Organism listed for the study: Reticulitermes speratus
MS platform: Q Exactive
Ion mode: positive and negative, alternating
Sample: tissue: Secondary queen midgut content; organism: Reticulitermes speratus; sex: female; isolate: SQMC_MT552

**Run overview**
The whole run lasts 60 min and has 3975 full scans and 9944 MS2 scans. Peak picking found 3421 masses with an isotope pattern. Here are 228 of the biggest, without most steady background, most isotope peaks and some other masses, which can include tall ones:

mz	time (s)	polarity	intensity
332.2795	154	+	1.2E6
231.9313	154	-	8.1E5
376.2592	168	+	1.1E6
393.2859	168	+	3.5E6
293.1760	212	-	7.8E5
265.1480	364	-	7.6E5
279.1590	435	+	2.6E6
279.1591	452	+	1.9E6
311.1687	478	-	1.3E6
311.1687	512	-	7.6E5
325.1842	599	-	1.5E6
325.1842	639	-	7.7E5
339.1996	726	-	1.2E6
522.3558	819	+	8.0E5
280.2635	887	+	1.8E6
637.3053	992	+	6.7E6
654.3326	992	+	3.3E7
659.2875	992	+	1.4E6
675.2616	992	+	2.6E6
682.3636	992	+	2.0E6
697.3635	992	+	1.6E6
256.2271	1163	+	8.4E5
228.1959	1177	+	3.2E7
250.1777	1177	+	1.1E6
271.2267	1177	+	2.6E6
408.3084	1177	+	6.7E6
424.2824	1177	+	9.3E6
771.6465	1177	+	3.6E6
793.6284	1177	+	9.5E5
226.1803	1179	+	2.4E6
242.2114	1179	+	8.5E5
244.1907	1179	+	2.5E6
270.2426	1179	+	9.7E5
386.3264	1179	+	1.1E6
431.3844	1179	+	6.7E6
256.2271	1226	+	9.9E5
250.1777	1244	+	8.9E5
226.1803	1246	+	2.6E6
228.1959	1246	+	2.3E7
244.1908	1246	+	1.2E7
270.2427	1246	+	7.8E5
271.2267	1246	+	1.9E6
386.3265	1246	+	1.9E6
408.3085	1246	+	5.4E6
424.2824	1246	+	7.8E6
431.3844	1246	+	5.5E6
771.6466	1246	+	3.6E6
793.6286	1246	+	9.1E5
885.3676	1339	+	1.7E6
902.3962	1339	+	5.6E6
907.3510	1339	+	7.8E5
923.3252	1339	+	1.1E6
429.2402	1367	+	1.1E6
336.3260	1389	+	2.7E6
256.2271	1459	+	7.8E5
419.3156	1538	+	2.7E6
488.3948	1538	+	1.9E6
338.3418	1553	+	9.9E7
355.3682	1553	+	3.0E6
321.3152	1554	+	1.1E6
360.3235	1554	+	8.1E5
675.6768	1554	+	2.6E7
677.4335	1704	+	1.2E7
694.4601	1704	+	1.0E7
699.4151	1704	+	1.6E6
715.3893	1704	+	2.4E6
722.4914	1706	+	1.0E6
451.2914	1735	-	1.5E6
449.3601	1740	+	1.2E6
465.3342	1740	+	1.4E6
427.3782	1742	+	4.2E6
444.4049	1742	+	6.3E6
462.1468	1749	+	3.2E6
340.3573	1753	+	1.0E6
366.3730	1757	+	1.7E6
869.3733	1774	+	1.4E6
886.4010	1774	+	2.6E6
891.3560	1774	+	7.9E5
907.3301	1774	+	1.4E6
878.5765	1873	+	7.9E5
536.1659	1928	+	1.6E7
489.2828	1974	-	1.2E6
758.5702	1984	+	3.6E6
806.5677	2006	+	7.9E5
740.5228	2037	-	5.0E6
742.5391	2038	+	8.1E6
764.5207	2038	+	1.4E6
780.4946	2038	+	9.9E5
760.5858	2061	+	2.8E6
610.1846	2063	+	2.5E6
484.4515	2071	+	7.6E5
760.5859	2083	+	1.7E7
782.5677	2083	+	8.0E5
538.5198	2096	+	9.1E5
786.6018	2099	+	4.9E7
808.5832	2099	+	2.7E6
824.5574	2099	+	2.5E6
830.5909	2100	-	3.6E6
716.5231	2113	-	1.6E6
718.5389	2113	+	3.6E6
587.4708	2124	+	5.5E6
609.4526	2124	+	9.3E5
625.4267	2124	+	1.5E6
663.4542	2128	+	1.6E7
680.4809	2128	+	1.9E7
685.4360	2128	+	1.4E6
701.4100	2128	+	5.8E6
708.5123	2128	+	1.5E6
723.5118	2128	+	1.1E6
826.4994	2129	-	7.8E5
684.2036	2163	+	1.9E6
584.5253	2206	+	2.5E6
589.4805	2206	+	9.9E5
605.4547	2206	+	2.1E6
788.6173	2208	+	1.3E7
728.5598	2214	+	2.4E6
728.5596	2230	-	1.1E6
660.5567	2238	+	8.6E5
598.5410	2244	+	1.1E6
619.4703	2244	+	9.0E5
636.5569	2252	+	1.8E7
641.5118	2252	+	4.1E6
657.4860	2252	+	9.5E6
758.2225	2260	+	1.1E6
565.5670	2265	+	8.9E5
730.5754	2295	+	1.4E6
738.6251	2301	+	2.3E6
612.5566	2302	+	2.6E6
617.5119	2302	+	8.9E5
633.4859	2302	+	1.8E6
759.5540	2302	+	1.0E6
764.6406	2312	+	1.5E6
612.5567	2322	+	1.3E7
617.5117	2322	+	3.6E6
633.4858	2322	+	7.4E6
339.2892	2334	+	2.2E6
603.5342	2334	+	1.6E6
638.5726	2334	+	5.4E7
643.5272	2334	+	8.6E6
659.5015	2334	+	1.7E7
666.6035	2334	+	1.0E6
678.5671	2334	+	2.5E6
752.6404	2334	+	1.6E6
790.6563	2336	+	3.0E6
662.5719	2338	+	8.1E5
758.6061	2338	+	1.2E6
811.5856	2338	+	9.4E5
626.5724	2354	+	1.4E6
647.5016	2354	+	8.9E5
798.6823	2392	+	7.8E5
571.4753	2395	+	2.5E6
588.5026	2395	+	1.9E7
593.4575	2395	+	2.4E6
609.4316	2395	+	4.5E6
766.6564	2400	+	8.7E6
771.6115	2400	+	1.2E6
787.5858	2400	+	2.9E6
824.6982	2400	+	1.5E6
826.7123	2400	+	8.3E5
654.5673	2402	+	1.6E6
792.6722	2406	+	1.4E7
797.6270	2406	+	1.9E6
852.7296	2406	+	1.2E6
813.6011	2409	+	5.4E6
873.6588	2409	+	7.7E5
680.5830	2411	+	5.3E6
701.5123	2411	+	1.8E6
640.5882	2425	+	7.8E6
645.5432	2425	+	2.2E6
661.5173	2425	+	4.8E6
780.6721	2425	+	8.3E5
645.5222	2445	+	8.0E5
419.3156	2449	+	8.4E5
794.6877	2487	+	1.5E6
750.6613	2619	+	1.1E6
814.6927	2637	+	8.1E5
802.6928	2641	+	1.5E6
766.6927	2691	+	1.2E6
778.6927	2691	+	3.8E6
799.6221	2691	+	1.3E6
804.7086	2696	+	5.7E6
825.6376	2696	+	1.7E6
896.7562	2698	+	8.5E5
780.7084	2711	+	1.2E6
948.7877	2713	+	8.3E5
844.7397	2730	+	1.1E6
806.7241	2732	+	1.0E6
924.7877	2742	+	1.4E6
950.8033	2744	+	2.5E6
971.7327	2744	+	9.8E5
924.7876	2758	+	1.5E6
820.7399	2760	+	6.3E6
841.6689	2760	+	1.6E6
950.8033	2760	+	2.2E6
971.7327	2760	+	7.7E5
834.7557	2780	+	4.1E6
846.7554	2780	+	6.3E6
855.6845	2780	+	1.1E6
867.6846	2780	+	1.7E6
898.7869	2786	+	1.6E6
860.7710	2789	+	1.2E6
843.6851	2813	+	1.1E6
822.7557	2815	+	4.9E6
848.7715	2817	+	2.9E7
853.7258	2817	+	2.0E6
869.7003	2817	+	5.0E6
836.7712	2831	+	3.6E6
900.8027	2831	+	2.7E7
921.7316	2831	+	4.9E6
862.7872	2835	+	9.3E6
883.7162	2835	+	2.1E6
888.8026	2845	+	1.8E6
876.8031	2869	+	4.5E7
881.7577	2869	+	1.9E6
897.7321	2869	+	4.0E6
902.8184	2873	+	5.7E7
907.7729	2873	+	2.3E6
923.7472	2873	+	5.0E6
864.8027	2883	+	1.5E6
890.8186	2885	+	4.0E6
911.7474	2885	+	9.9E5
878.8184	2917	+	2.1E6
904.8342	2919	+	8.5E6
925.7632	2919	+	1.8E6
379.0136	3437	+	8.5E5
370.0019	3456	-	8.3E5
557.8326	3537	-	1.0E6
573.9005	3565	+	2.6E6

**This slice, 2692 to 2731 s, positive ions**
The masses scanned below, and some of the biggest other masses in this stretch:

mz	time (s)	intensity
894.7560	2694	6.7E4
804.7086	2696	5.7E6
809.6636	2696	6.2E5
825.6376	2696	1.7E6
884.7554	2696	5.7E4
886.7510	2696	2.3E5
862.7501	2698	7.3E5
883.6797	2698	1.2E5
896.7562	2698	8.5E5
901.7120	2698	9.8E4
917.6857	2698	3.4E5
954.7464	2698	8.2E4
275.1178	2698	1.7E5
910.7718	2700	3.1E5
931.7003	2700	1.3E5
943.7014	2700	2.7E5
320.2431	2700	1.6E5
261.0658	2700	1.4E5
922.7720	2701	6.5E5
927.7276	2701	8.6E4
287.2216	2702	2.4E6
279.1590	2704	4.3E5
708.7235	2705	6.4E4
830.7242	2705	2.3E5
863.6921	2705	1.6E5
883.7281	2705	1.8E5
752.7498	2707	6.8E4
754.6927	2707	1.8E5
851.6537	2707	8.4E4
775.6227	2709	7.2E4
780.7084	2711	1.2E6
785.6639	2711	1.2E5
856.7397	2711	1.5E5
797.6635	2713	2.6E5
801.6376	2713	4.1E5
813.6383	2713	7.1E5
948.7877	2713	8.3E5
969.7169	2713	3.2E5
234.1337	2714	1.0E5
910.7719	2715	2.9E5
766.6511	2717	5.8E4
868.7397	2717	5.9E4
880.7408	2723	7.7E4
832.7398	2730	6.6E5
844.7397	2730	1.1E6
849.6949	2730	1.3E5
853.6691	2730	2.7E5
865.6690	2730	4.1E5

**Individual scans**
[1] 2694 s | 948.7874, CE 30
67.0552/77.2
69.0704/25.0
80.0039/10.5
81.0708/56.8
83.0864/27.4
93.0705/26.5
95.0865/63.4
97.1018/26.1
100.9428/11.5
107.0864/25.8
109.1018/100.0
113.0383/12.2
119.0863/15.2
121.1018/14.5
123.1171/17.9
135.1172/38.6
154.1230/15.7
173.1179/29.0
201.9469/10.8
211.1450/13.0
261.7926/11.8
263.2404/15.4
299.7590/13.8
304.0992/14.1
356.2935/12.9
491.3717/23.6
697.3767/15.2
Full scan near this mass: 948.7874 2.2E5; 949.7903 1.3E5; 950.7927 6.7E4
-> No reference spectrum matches. No confident formula.

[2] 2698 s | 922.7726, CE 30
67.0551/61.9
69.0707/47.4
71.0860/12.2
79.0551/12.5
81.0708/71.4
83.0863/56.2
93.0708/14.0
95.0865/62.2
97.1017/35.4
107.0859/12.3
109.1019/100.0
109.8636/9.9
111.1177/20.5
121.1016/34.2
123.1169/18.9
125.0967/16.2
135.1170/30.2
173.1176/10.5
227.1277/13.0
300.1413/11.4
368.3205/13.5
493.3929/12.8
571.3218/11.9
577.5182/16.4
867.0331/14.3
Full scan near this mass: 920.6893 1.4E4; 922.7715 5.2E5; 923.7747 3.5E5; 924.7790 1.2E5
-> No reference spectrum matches. No confident formula.

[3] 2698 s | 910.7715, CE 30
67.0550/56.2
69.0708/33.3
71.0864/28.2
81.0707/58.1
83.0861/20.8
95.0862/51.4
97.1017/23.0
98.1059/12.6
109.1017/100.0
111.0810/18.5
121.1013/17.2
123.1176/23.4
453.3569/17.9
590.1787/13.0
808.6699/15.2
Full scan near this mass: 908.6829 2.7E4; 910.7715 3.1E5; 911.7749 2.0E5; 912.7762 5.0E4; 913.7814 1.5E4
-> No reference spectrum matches. No confident formula.

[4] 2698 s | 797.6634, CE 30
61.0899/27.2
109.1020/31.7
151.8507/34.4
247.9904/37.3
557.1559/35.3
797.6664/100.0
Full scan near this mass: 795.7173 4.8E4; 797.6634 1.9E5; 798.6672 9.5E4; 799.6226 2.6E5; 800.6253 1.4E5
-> Composition C49H90NaO6+; not identified further. This ion alone may not settle the call. Much of the strong signal is not assigned to this ion.

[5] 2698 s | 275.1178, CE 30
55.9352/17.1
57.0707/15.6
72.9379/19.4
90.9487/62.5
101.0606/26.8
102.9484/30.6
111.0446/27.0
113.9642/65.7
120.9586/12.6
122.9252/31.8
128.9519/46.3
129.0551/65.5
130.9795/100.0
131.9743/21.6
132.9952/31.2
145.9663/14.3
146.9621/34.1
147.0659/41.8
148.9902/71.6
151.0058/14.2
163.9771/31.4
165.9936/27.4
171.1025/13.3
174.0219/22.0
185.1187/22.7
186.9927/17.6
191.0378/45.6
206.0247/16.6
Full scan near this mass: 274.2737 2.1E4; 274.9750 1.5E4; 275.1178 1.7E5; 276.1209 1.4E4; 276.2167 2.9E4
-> Reads as iron adduct ion (FeC11H25NO3+). (p = 0.91)

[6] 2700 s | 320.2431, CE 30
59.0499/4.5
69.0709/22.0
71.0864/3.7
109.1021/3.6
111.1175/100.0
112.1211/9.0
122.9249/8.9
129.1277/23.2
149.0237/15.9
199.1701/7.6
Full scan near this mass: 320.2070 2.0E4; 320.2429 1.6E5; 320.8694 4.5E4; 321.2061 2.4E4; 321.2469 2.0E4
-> Likely formula C16H30O5 ([M+NH4]+, ion C16H34NO5+). (p = 0.95).
Fragment ions:
59.0499 C3H7O+
69.0709 C5H9+
111.1175 C8H15+
129.1277 C8H17O+
199.1701 C12H23O2+

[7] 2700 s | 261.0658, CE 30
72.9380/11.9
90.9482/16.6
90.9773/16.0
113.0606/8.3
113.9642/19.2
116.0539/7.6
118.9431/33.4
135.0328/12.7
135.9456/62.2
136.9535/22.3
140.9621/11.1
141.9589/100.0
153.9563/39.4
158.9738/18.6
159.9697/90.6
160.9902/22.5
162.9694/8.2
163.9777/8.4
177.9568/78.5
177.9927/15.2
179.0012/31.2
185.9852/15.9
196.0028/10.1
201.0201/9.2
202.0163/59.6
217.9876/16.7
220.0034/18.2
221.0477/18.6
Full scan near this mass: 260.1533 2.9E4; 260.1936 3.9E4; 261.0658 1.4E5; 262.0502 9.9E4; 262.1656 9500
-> Reads as iron adduct ion (FeC9H19NO4+). (p = 0.83)

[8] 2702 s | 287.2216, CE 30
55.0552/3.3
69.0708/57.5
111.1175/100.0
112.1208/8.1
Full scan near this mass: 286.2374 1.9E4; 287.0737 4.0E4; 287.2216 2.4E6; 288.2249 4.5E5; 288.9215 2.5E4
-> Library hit: 2,2,4-Trimethyl-1,3-pentadienol diisobutyrate; C16H30O4; [M+H]+; CC(C)C(=O)OCC(C)(C)C(OC(=O)C(C)C)C(C)C.
Fragment ions:
55.0552 C4H7+
69.0708 C5H9+
111.1175 C8H15+

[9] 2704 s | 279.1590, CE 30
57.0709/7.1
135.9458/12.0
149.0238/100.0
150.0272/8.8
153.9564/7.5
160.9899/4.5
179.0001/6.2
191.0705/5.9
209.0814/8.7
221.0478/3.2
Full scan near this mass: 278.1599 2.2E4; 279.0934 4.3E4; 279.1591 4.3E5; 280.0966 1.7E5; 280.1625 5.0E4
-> Likely formula C16H22O4 ([M+H]+, ion C16H23O4+). (p = 1.00). Class: Benzene and substituted derivatives.
Fragment ions:
57.0709 C4H9+
149.0238 C8H5O3+
191.0705 C11H11O3+ (loss of C5H12O)
209.0814 C11H13O4+ (loss of C5H10)

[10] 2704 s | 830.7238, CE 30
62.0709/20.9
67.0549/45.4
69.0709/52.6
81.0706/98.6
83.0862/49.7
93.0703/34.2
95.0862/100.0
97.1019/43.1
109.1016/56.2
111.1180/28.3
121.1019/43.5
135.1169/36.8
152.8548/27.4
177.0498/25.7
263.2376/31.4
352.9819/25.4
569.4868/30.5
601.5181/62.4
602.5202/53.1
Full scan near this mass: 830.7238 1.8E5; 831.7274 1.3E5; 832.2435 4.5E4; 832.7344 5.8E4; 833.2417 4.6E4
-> Likely formula C52H92O6 ([M+NH4]+, ion C52H96NO6+). (p = 1.00).
Fragment ions:
67.0549 C5H7+
69.0709 C5H9+
81.0706 C6H9+
83.0862 C6H11+
93.0703 C7H9+
95.0862 C7H11+
97.1019 C7H13+
109.1016 C8H13+
111.1180 C8H15+
121.1019 C9H13+
135.1169 C10H15+
263.2376 C18H31O+

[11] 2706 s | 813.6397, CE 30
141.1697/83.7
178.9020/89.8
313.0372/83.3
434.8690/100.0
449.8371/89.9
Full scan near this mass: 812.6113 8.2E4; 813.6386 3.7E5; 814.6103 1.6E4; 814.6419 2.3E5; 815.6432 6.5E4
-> Tentative composition C49H90KO6+. This ion alone may not settle the call. Much of the strong signal is not assigned to this ion.

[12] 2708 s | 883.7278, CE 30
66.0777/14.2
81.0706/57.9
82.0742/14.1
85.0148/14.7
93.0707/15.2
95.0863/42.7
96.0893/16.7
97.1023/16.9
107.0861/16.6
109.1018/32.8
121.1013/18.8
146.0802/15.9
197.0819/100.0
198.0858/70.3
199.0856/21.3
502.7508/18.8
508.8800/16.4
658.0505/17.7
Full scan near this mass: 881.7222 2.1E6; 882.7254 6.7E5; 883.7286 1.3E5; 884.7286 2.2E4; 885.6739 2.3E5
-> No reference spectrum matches. No confident formula.

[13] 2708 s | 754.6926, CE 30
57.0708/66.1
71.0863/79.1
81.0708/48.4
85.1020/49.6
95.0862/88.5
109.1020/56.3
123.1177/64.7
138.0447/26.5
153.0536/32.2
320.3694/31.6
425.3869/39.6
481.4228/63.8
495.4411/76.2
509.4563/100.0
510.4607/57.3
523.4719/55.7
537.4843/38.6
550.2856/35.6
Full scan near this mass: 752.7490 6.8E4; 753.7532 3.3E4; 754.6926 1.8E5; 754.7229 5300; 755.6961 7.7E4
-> Composition C46H92NO6+; not identified further. (p = 0.99). Class: Glycerolipids.
Fragment ions:
57.0708 C4H9+
71.0863 C5H11+
81.0708 C6H9+
85.1020 C6H13+
95.0862 C7H11+
109.1020 C8H13+
123.1177 C9H15+
495.4411 C31H59O4+

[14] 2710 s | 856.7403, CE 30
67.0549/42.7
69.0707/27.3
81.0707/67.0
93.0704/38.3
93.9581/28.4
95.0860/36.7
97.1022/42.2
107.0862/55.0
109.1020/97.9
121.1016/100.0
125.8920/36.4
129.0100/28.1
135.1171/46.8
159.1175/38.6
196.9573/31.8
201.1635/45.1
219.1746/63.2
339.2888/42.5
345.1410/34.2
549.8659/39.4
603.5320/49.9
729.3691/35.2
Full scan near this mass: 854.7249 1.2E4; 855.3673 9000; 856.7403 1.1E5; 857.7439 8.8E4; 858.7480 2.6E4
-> Tentative composition C54H98NO6+.
Fragment ions:
67.0549 C5H7+
69.0707 C5H9+
81.0707 C6H9+
93.0704 C7H9+
95.0860 C7H11+
97.1022 C7H13+
107.0862 C8H11+
109.1020 C8H13+
121.1016 C9H13+
135.1171 C10H15+
159.1175 C12H15+
201.1635 C15H21+
219.1746 C15H23O+

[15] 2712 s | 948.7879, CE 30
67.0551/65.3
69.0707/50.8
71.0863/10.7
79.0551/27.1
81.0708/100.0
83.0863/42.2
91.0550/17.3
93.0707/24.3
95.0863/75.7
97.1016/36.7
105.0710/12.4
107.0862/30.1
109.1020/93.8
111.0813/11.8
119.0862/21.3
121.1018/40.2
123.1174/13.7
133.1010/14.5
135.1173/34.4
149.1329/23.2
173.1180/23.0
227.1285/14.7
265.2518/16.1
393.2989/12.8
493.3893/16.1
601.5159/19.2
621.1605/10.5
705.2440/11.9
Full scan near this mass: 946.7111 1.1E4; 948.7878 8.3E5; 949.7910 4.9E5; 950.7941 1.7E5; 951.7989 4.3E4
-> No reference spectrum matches. No confident formula.

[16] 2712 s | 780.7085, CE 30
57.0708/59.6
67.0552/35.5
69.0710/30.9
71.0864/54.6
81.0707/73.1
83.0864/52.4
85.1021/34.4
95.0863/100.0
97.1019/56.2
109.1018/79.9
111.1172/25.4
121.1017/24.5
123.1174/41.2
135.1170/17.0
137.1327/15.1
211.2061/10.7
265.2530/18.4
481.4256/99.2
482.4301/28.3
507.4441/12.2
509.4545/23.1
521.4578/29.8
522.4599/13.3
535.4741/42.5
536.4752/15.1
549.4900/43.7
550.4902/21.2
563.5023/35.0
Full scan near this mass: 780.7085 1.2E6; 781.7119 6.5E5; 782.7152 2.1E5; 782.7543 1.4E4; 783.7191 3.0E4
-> Level 3: TG 45:1 | C48H90O6 | [M+NH4]+.
Fragment ions:
57.0708 C4H9+
67.0552 C5H7+
69.0710 C5H9+
71.0864 C5H11+
81.0707 C6H9+
83.0864 C6H11+
85.1021 C6H13+
95.0863 C7H11+
97.1019 C7H13+
109.1018 C8H13+
111.1172 C8H15+
121.1017 C9H13+
123.1174 C9H15+
135.1170 C10H15+
137.1327 C10H17+
211.2061 C14H27O+
265.2530 C18H33O+
481.4256 C30H57O4+
521.4578 C33H61O4+
535.4741 C34H63O4+
549.4900 C35H65O4+

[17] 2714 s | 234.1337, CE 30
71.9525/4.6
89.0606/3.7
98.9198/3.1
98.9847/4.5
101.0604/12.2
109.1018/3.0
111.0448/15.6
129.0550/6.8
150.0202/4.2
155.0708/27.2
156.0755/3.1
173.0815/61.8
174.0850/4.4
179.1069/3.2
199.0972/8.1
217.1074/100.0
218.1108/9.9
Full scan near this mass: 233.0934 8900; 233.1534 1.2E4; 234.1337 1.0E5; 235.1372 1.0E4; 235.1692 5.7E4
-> Composition C10H20NO5+; not identified further. (p = 1.00).
Fragment ions:
101.0604 C5H9O2+
111.0448 C6H7O2+
129.0550 C6H9O3+
155.0708 C8H11O3+
173.0815 C8H13O4+ (loss of C2H7NO)
199.0972 C10H15O4+ (loss of H2O + NH3)
217.1074 C10H17O5+ (loss of NH3)

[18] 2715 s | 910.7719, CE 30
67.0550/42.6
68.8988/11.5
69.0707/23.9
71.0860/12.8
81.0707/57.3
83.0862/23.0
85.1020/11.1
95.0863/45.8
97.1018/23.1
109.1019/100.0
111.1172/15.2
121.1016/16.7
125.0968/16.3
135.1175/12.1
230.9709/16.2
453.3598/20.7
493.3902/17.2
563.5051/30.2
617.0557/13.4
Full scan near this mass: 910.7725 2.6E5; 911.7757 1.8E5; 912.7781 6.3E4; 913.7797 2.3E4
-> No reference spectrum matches. No confident formula.

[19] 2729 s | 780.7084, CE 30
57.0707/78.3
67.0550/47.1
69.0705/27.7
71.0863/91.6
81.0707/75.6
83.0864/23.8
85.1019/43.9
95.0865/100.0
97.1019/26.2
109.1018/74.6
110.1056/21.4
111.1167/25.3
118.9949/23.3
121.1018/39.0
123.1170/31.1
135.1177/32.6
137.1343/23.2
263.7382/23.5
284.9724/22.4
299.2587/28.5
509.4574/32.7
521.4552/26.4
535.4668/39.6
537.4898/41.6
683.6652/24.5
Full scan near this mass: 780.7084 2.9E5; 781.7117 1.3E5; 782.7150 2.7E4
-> Likely formula C48H90O6 ([M+NH4]+, ion C48H94NO6+). (p = 0.95). Class: Glycerolipids.
Fragment ions:
57.0707 C4H9+
67.0550 C5H7+
69.0705 C5H9+
71.0863 C5H11+
81.0707 C6H9+
83.0864 C6H11+
85.1019 C6H13+
95.0865 C7H11+
97.1019 C7H13+
109.1018 C8H13+
111.1167 C8H15+
121.1018 C9H13+
123.1170 C9H15+
135.1177 C10H15+
299.2587 C18H35O3+
509.4574 C32H61O4+
537.4898 C34H65O4+

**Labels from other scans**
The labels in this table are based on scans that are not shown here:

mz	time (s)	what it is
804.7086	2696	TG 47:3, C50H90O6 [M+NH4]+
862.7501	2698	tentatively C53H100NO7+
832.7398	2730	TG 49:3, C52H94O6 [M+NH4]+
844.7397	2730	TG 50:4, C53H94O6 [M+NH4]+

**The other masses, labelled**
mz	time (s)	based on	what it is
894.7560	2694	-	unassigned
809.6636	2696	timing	probably [M+Na]+ of the molecule that gives 804.7086 (TG 47:3)
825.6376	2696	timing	probably [M+K]+ of the molecule that gives 804.7086 (TG 47:3)
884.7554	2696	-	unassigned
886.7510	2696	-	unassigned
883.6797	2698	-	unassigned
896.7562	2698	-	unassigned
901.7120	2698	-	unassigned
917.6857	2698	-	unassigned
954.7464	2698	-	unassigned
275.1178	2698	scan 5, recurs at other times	probably an iron adduct ion (perhaps background, or a peak's tail)
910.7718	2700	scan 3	unassigned
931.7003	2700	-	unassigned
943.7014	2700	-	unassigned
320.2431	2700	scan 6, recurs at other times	probably C16H30O5 [M+NH4]+ (perhaps background, or a peak's tail)
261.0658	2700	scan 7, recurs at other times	probably an iron adduct ion (perhaps background, or a peak's tail)
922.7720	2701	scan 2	unassigned
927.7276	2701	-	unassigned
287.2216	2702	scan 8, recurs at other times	putatively 2,2,4-Trimethyl-1,3-pentadienol diisobutyrate, C16H30O4 [M+H]+, usually a lab contaminant (perhaps background, or a peak's tail)
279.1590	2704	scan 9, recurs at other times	probably C16H22O4 [M+H]+ (perhaps background, or a peak's tail)
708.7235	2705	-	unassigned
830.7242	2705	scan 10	probably C52H92O6 [M+NH4]+
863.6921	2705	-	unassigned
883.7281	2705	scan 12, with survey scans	probably an isotope peak of 880.7191
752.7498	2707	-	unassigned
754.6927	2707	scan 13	C46H92NO6+
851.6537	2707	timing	probably [M+K]+ of the molecule that gives 830.7242 (C52H92O6)
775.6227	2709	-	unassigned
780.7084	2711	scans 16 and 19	TG 45:1, C48H90O6 [M+NH4]+
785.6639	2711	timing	probably [M+Na]+ of the molecule that gives 780.7084 (TG 45:1)
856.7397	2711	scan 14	tentatively C54H98NO6+
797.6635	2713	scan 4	probably C49H90NaO6+ (the spectrum may be mixed)
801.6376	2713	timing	probably [M+K]+ of the molecule that gives 780.7084 (TG 45:1)
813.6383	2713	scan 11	tentatively C49H90KO6+ (the spectrum may be mixed)
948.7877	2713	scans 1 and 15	unassigned
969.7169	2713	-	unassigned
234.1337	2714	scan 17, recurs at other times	C10H20NO5+ (perhaps background, or a peak's tail)
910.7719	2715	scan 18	unassigned
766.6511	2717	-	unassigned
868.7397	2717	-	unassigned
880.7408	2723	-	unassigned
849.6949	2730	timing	probably [M+Na]+ of the molecule that gives 844.7397 (TG 50:4)
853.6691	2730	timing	probably [M+K]+ of the molecule that gives 832.7398 (TG 49:3)
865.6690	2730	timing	probably [M+K]+ of the molecule that gives 844.7397 (TG 50:4)

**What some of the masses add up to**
- At 2696 s, 3 masses probably come from one molecule, TG 47:3 (C50H90O6): 804.7086 [M+NH4]+, 809.6636 [M+Na]+ and 825.6376 [M+K]+.
- At 2705 s, 2 masses probably come from one molecule, C52H92O6: 830.7242 [M+NH4]+ and 851.6537 [M+K]+.
- At 2711 s, 3 masses probably come from one molecule, TG 45:1 (C48H90O6): 780.7084 [M+NH4]+, 785.6639 [M+Na]+ and 801.6376 [M+K]+.
- At 2730 s, 3 masses probably come from one molecule, TG 50:4 (C53H94O6): 844.7397 [M+NH4]+, 849.6949 [M+Na]+ and 865.6690 [M+K]+.
- At 2730 s, 2 masses probably come from one molecule, TG 49:3 (C52H94O6): 832.7398 [M+NH4]+ and 853.6691 [M+K]+.